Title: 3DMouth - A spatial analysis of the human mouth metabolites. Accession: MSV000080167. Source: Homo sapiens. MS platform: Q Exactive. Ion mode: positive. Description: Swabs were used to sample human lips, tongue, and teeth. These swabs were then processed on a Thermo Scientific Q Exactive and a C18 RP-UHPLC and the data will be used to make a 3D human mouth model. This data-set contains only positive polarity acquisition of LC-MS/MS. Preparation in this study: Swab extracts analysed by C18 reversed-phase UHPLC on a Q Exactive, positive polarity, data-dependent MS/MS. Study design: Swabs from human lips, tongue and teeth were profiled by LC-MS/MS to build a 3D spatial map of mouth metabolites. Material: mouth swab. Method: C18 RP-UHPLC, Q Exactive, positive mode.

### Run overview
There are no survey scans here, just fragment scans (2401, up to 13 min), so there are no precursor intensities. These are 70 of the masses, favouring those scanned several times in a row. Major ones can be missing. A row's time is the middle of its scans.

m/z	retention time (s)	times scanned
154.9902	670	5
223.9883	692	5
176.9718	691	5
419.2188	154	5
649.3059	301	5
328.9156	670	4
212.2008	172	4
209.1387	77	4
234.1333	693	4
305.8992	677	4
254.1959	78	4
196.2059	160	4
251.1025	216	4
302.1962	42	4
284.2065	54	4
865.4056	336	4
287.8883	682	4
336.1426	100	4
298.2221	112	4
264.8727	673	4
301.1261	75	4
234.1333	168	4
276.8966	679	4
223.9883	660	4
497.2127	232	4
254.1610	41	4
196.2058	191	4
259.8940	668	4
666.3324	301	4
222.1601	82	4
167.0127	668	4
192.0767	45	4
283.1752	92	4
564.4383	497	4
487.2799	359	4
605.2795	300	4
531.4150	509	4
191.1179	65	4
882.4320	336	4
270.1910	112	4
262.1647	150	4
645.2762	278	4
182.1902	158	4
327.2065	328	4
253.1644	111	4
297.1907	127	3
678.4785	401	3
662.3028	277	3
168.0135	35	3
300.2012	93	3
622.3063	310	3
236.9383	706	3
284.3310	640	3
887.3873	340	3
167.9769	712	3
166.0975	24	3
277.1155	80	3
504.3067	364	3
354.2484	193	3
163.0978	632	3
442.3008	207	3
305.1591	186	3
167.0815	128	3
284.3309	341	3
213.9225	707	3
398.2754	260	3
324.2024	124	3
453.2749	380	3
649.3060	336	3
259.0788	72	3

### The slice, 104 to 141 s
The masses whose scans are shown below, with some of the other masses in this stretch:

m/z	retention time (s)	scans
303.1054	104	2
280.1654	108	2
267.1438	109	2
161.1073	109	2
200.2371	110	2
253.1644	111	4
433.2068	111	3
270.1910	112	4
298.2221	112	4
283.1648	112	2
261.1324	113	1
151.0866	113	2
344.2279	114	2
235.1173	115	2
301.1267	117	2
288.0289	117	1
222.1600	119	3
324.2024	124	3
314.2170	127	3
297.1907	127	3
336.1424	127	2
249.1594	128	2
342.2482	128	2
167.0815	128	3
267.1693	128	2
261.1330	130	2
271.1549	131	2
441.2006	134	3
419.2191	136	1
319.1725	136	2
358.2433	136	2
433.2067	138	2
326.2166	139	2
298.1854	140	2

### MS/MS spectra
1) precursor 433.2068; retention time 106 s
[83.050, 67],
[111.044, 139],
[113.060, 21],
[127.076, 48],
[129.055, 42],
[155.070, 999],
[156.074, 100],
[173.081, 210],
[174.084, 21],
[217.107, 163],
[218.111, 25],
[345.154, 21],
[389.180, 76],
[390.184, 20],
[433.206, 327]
Tentatively 1,4,7,14,17,20-hexaoxacyclohexacosane-8,13,21,26-tetrone, O=C1CCCCC(=O)OCCOCCOC(=O)CCCCC(=O)OCCOCCO1 (C20H32O10, [M+H]+). Estimated probability 0.67.
Chance of each structure for C20H32O10 [M+H]+:
1,4,7,14,17,20-hexaoxacyclohexacosane-8,13,21,26-tetrone, O=C1CCCCC(=O)OCCOCCOC(=O)CCCCC(=O)OCCOCCO1 (67%)
something else (33%)
Annotated peaks:
433.206: C20H33O10+ precursor
389.180: C18H29O9+ (loss of C2H4O)
217.107: C10H17O5+
173.081: C8H13O4+
129.055: C6H9O3+
127.076: C7H11O2+
111.044: C6H7O2+
83.050: C5H7O+

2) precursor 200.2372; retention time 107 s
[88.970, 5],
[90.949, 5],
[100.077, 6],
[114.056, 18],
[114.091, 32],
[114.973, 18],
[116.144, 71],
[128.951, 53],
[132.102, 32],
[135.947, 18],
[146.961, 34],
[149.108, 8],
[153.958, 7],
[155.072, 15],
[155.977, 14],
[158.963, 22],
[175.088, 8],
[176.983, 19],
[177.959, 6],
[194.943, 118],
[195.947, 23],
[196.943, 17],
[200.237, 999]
Ion formula probably C13H30N+. A better scan would help confirm this.

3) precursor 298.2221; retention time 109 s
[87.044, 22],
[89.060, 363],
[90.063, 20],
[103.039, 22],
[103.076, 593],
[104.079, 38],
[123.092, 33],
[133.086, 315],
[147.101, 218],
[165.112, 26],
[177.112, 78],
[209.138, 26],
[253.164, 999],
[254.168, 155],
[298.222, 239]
Ion formula probably C13H32NO6+. Estimated probability 0.57.
Annotated peaks:
298.222: C13H32NO6+ precursor
253.164: C11H25O6+ (loss of C2H7N)
147.101: C7H15O3+
103.076: C5H11O2+
89.060: C4H9O2+

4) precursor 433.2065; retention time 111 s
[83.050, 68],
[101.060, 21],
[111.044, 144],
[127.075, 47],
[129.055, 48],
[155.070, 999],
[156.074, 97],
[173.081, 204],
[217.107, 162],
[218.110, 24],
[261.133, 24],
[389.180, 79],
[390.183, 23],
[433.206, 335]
Tentatively 1,4,7,14,17,20-hexaoxacyclohexacosane-8,13,21,26-tetrone, O=C1CCCCC(=O)OCCOCCOC(=O)CCCCC(=O)OCCOCCO1 (C20H32O10, [M+H]+). Estimated probability 0.67. Class: Carboxylic acids and derivatives.
Chance of each structure for C20H32O10 [M+H]+:
1,4,7,14,17,20-hexaoxacyclohexacosane-8,13,21,26-tetrone, O=C1CCCCC(=O)OCCOCCOC(=O)CCCCC(=O)OCCOCCO1 (67%)
something else (33%)
Annotated peaks:
433.206: C20H33O10+ precursor
389.180: C18H29O9+ (loss of C2H4O)
217.107: C10H17O5+
173.081: C8H13O4+
129.055: C6H9O3+
127.075: C7H11O2+
111.044: C6H7O2+
83.050: C5H7O+

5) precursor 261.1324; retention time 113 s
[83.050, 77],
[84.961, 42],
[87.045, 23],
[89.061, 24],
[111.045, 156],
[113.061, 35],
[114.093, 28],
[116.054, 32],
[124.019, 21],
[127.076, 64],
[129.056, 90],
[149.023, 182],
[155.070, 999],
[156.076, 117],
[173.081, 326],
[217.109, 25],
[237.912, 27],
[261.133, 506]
Reads as magnesium adduct ion (MgC12H19N3O2+). Estimated probability 0.65.

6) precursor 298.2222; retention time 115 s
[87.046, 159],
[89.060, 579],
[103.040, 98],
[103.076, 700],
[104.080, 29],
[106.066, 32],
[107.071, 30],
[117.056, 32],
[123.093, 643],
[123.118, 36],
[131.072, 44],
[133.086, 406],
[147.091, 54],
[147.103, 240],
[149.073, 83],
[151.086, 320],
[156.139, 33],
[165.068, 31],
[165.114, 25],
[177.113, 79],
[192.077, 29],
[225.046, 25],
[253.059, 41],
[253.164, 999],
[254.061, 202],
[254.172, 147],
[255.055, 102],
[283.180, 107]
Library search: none. No formula scored well. Losses from the precursor: C2H7N to 253.164. Small ions: 123.093 C7H11N2+, 89.060 C4H9O2+, 87.046 C4H7O2+. Often a marker: 89.060 (polyethylene glycol unit); isomers are possible.

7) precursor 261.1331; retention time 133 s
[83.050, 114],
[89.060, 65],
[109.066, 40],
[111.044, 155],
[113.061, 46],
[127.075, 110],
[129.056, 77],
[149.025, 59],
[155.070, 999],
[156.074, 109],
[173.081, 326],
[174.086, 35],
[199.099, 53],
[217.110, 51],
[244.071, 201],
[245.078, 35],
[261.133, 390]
Ion formula probably C12H21O6+. Estimated probability 0.60.
Chance of each structure for C12H20O6 [M+H]+:
1,4,7,10-tetraoxacyclohexadecane-11,16-dione, O=C1CCCCC(=O)OCCOCCOCCO1 (48%)
something else (52%)
Annotated peaks:
261.133: C12H21O6+ precursor
217.110: C10H17O5+ (loss of C2H4O)
199.099: C10H15O4+ (loss of C2H6O2)
173.081: C8H13O4+ (loss of C4H8O2)
129.056: C6H9O3+ (loss of C6H12O3)
127.075: C7H11O2+ (loss of C5H10O4)
113.061: C6H9O2+ (loss of C6H12O4)
111.044: C6H7O2+ (loss of C6H14O4)
89.060: C4H9O2+ (loss of C8H12O4)
83.050: C5H7O+ (loss of C7H14O5)

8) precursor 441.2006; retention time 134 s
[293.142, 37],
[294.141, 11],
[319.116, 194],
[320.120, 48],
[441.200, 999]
[M+Na]+ of C23H26N6O2; a weak lead is Cc1ccc(NC(=O)NC(C)c2ccccn2)cc1NC(=O)NC(C)c1ccccn1 or something close to it. Estimated probability 0.51. Class: Benzene and substituted derivatives. Another ion of the same compound would help confirm this.
Annotated peaks:
441.200: C23H26N6NaO2+ precursor
319.116: C16H16N4NaO2+ (loss of C7H10N2)
293.142: C17H17N4O+ (loss of C6H9N2NaO)

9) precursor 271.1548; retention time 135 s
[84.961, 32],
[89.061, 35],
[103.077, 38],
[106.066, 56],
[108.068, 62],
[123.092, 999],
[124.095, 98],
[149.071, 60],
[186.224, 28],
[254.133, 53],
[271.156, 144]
Ion formula probably C15H19N4O+. Estimated probability 0.54.
Chance of each structure for C15H18N4O [M+H]+:
1,3-bis(5-amino-2-methylphenyl)urea, Cc1ccc(N)cc1NC(=O)Nc1cc(N)ccc1C (23%)
1,3-bis(3-amino-4-methylphenyl)urea, Cc1ccc(NC(=O)Nc2ccc(C)c(N)c2)cc1N (7%)
something else (70%)
Annotated peaks:
271.156: C15H19N4O+ precursor
149.071: C8H9N2O+ (loss of C7H10N2)
123.092: C7H11N2+ (loss of C8H8N2O)
106.066: C7H8N+ (loss of C8H11N3O)

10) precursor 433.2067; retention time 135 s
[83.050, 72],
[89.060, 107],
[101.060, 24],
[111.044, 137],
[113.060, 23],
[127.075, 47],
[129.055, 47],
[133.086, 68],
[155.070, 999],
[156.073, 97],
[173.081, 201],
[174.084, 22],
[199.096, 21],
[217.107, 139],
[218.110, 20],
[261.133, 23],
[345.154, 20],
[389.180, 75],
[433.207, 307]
Tentatively 1,4,7,14,17,20-hexaoxacyclohexacosane-8,13,21,26-tetrone, O=C1CCCCC(=O)OCCOCCOC(=O)CCCCC(=O)OCCOCCO1 (C20H32O10, [M+H]+). Estimated probability 0.67.
Chance of each structure for C20H32O10 [M+H]+:
1,4,7,14,17,20-hexaoxacyclohexacosane-8,13,21,26-tetrone, O=C1CCCCC(=O)OCCOCCOC(=O)CCCCC(=O)OCCOCCO1 (67%)
something else (33%)
Annotated peaks:
433.207: C20H33O10+ precursor
389.180: C18H29O9+ (loss of C2H4O)
217.107: C10H17O5+
173.081: C8H13O4+
129.055: C6H9O3+
127.075: C7H11O2+
111.044: C6H7O2+
89.060: C4H9O2+
83.050: C5H7O+

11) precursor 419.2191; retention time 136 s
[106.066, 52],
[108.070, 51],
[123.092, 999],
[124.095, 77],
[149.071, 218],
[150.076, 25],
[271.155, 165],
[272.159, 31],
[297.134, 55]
Appears at about the same time as scan 8, and the two masses fit one molecule, C23H26N6O2, as [M+Na]+ there and [M+H]+ here. [M+H]+ of C23H26N6O2; a weak lead is Cc1ccc(NC(=O)NC(C)c2ccccn2)cc1NC(=O)NC(C)c1ccccn1 or something close to it. Estimated probability 0.51. Class: Benzene and substituted derivatives.
Annotated peaks:
297.134: C16H17N4O2+ (loss of C7H10N2)
271.155: C15H19N4O+ (loss of C8H8N2O)
149.071: C8H9N2O+
123.092: C7H11N2+
106.066: C7H8N+

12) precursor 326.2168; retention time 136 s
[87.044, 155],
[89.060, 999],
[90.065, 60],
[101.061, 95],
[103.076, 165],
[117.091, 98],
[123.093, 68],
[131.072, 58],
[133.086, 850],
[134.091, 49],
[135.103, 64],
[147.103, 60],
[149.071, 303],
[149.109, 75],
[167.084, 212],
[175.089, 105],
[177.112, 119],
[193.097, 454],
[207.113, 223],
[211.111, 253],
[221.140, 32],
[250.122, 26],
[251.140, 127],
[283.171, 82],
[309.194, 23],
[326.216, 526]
Composition C14H32NO7+; not identified further. A better scan would help confirm this. Estimated probability 0.91.
Annotated peaks:
326.216: C14H32NO7+ precursor
177.112: C8H17O4+ (loss of C6H15NO3)
147.103: C7H15O3+ (loss of C7H17NO4)
135.103: C6H15O3+ (loss of C8H17NO4)
131.072: C6H11O3+
117.091: C6H13O2+
103.076: C5H11O2+
101.061: C5H9O2+
89.060: C4H9O2+
87.044: C4H7O2+

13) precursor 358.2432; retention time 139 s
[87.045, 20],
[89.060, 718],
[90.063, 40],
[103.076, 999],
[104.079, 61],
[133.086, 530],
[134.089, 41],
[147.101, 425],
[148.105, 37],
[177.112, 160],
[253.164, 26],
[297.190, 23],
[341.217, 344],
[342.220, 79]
[M+NH4]+ of C15H32O8, probably COCCOCCOCCOCCOCCOCCOCCO. Estimated probability 0.76.
Chance of each structure for C15H32O8 [M+NH4]+:
COCCOCCOCCOCCOCCOCCOCCO (76%)
something else (24%)
Annotated peaks:
341.217: C15H33O8+ (loss of NH3)
177.112: C8H17O4+
147.101: C7H15O3+
103.076: C5H11O2+
89.060: C4H9O2+

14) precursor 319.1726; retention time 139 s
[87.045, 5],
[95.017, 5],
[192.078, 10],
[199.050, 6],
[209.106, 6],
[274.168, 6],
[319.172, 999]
Composition C13H28NaO7+; not identified further. Another ion of the same compound would help confirm this.

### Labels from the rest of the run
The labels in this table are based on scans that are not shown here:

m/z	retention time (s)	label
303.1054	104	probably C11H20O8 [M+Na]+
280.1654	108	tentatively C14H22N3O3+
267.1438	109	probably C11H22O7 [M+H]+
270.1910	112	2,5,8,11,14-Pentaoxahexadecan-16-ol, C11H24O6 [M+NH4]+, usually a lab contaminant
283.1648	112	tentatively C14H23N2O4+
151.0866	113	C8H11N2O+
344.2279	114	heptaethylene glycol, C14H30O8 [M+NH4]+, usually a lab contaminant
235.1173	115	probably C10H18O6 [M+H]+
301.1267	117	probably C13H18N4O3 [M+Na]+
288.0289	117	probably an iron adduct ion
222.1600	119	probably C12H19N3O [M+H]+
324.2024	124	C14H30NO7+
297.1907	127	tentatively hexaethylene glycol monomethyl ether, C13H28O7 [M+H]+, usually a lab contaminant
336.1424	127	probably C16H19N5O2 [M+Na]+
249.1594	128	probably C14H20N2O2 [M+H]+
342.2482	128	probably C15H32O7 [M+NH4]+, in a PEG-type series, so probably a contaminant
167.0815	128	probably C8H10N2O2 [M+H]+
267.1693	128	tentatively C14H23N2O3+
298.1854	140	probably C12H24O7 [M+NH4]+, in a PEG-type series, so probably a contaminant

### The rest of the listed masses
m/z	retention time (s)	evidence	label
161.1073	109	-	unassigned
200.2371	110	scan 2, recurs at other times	tentatively C13H30N+ (perhaps background, or a peak's tail)
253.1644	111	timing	probably [M+H]+ of the molecule that gives 270.1910 (2,5,8,11,14-Pentaoxahexadecan-16-ol), usually a lab contaminant
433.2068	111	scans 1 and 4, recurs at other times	tentatively 1,4,7,14,17,20-hexaoxacyclohexacosane-8,13,21,26-tetrone, C20H32O10 [M+H]+, usually a lab contaminant (perhaps background, or a peak's tail)
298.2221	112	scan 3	tentatively C13H32NO6+, in a PEG-type series, so probably a contaminant
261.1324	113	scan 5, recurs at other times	probably a magnesium adduct ion (perhaps background, or a peak's tail)
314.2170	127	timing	probably [M+NH4]+ of the molecule that gives 297.1907 (tentatively hexaethylene glycol monomethyl ether), usually a lab contaminant
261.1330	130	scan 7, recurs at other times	tentatively C12H21O6+ (perhaps background, or a peak's tail)
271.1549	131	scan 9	tentatively C15H19N4O+
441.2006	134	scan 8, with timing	probably [M+Na]+ of the molecule that gives 419.2191 (C23H26N6O2)
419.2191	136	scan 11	tentatively Cc1ccc(NC(=O)NC(C)c2ccccn2)cc1NC(=O)NC(C)c1ccccn1 or an isomer, C23H26N6O2 [M+H]+
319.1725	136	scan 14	probably C13H28NaO7+
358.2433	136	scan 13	likely COCCOCCOCCOCCOCCOCCOCCO, C15H32O8 [M+NH4]+, usually a lab contaminant
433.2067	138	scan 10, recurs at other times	tentatively 1,4,7,14,17,20-hexaoxacyclohexacosane-8,13,21,26-tetrone, C20H32O10 [M+H]+, usually a lab contaminant (perhaps background, or a peak's tail)
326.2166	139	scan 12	probably C14H32NO7+

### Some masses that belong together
- At 112 s, 2 masses probably come from one molecule, 2,5,8,11,14-Pentaoxahexadecan-16-ol (C11H24O6), usually a lab contaminant: 270.1910 [M+NH4]+ and 253.1644 [M+H]+.
- At 127 s, 2 masses probably come from one molecule, tentatively hexaethylene glycol monomethyl ether (C13H28O7), usually a lab contaminant: 297.1907 [M+H]+ and 314.2170 [M+NH4]+.
- At 136 s, 2 masses probably come from one molecule, tentatively Cc1ccc(NC(=O)NC(C)c2ccccn2)cc1NC(=O)NC(C)c1ccccn1 or an isomer (C23H26N6O2): 419.2191 [M+H]+ and 441.2006 [M+Na]+.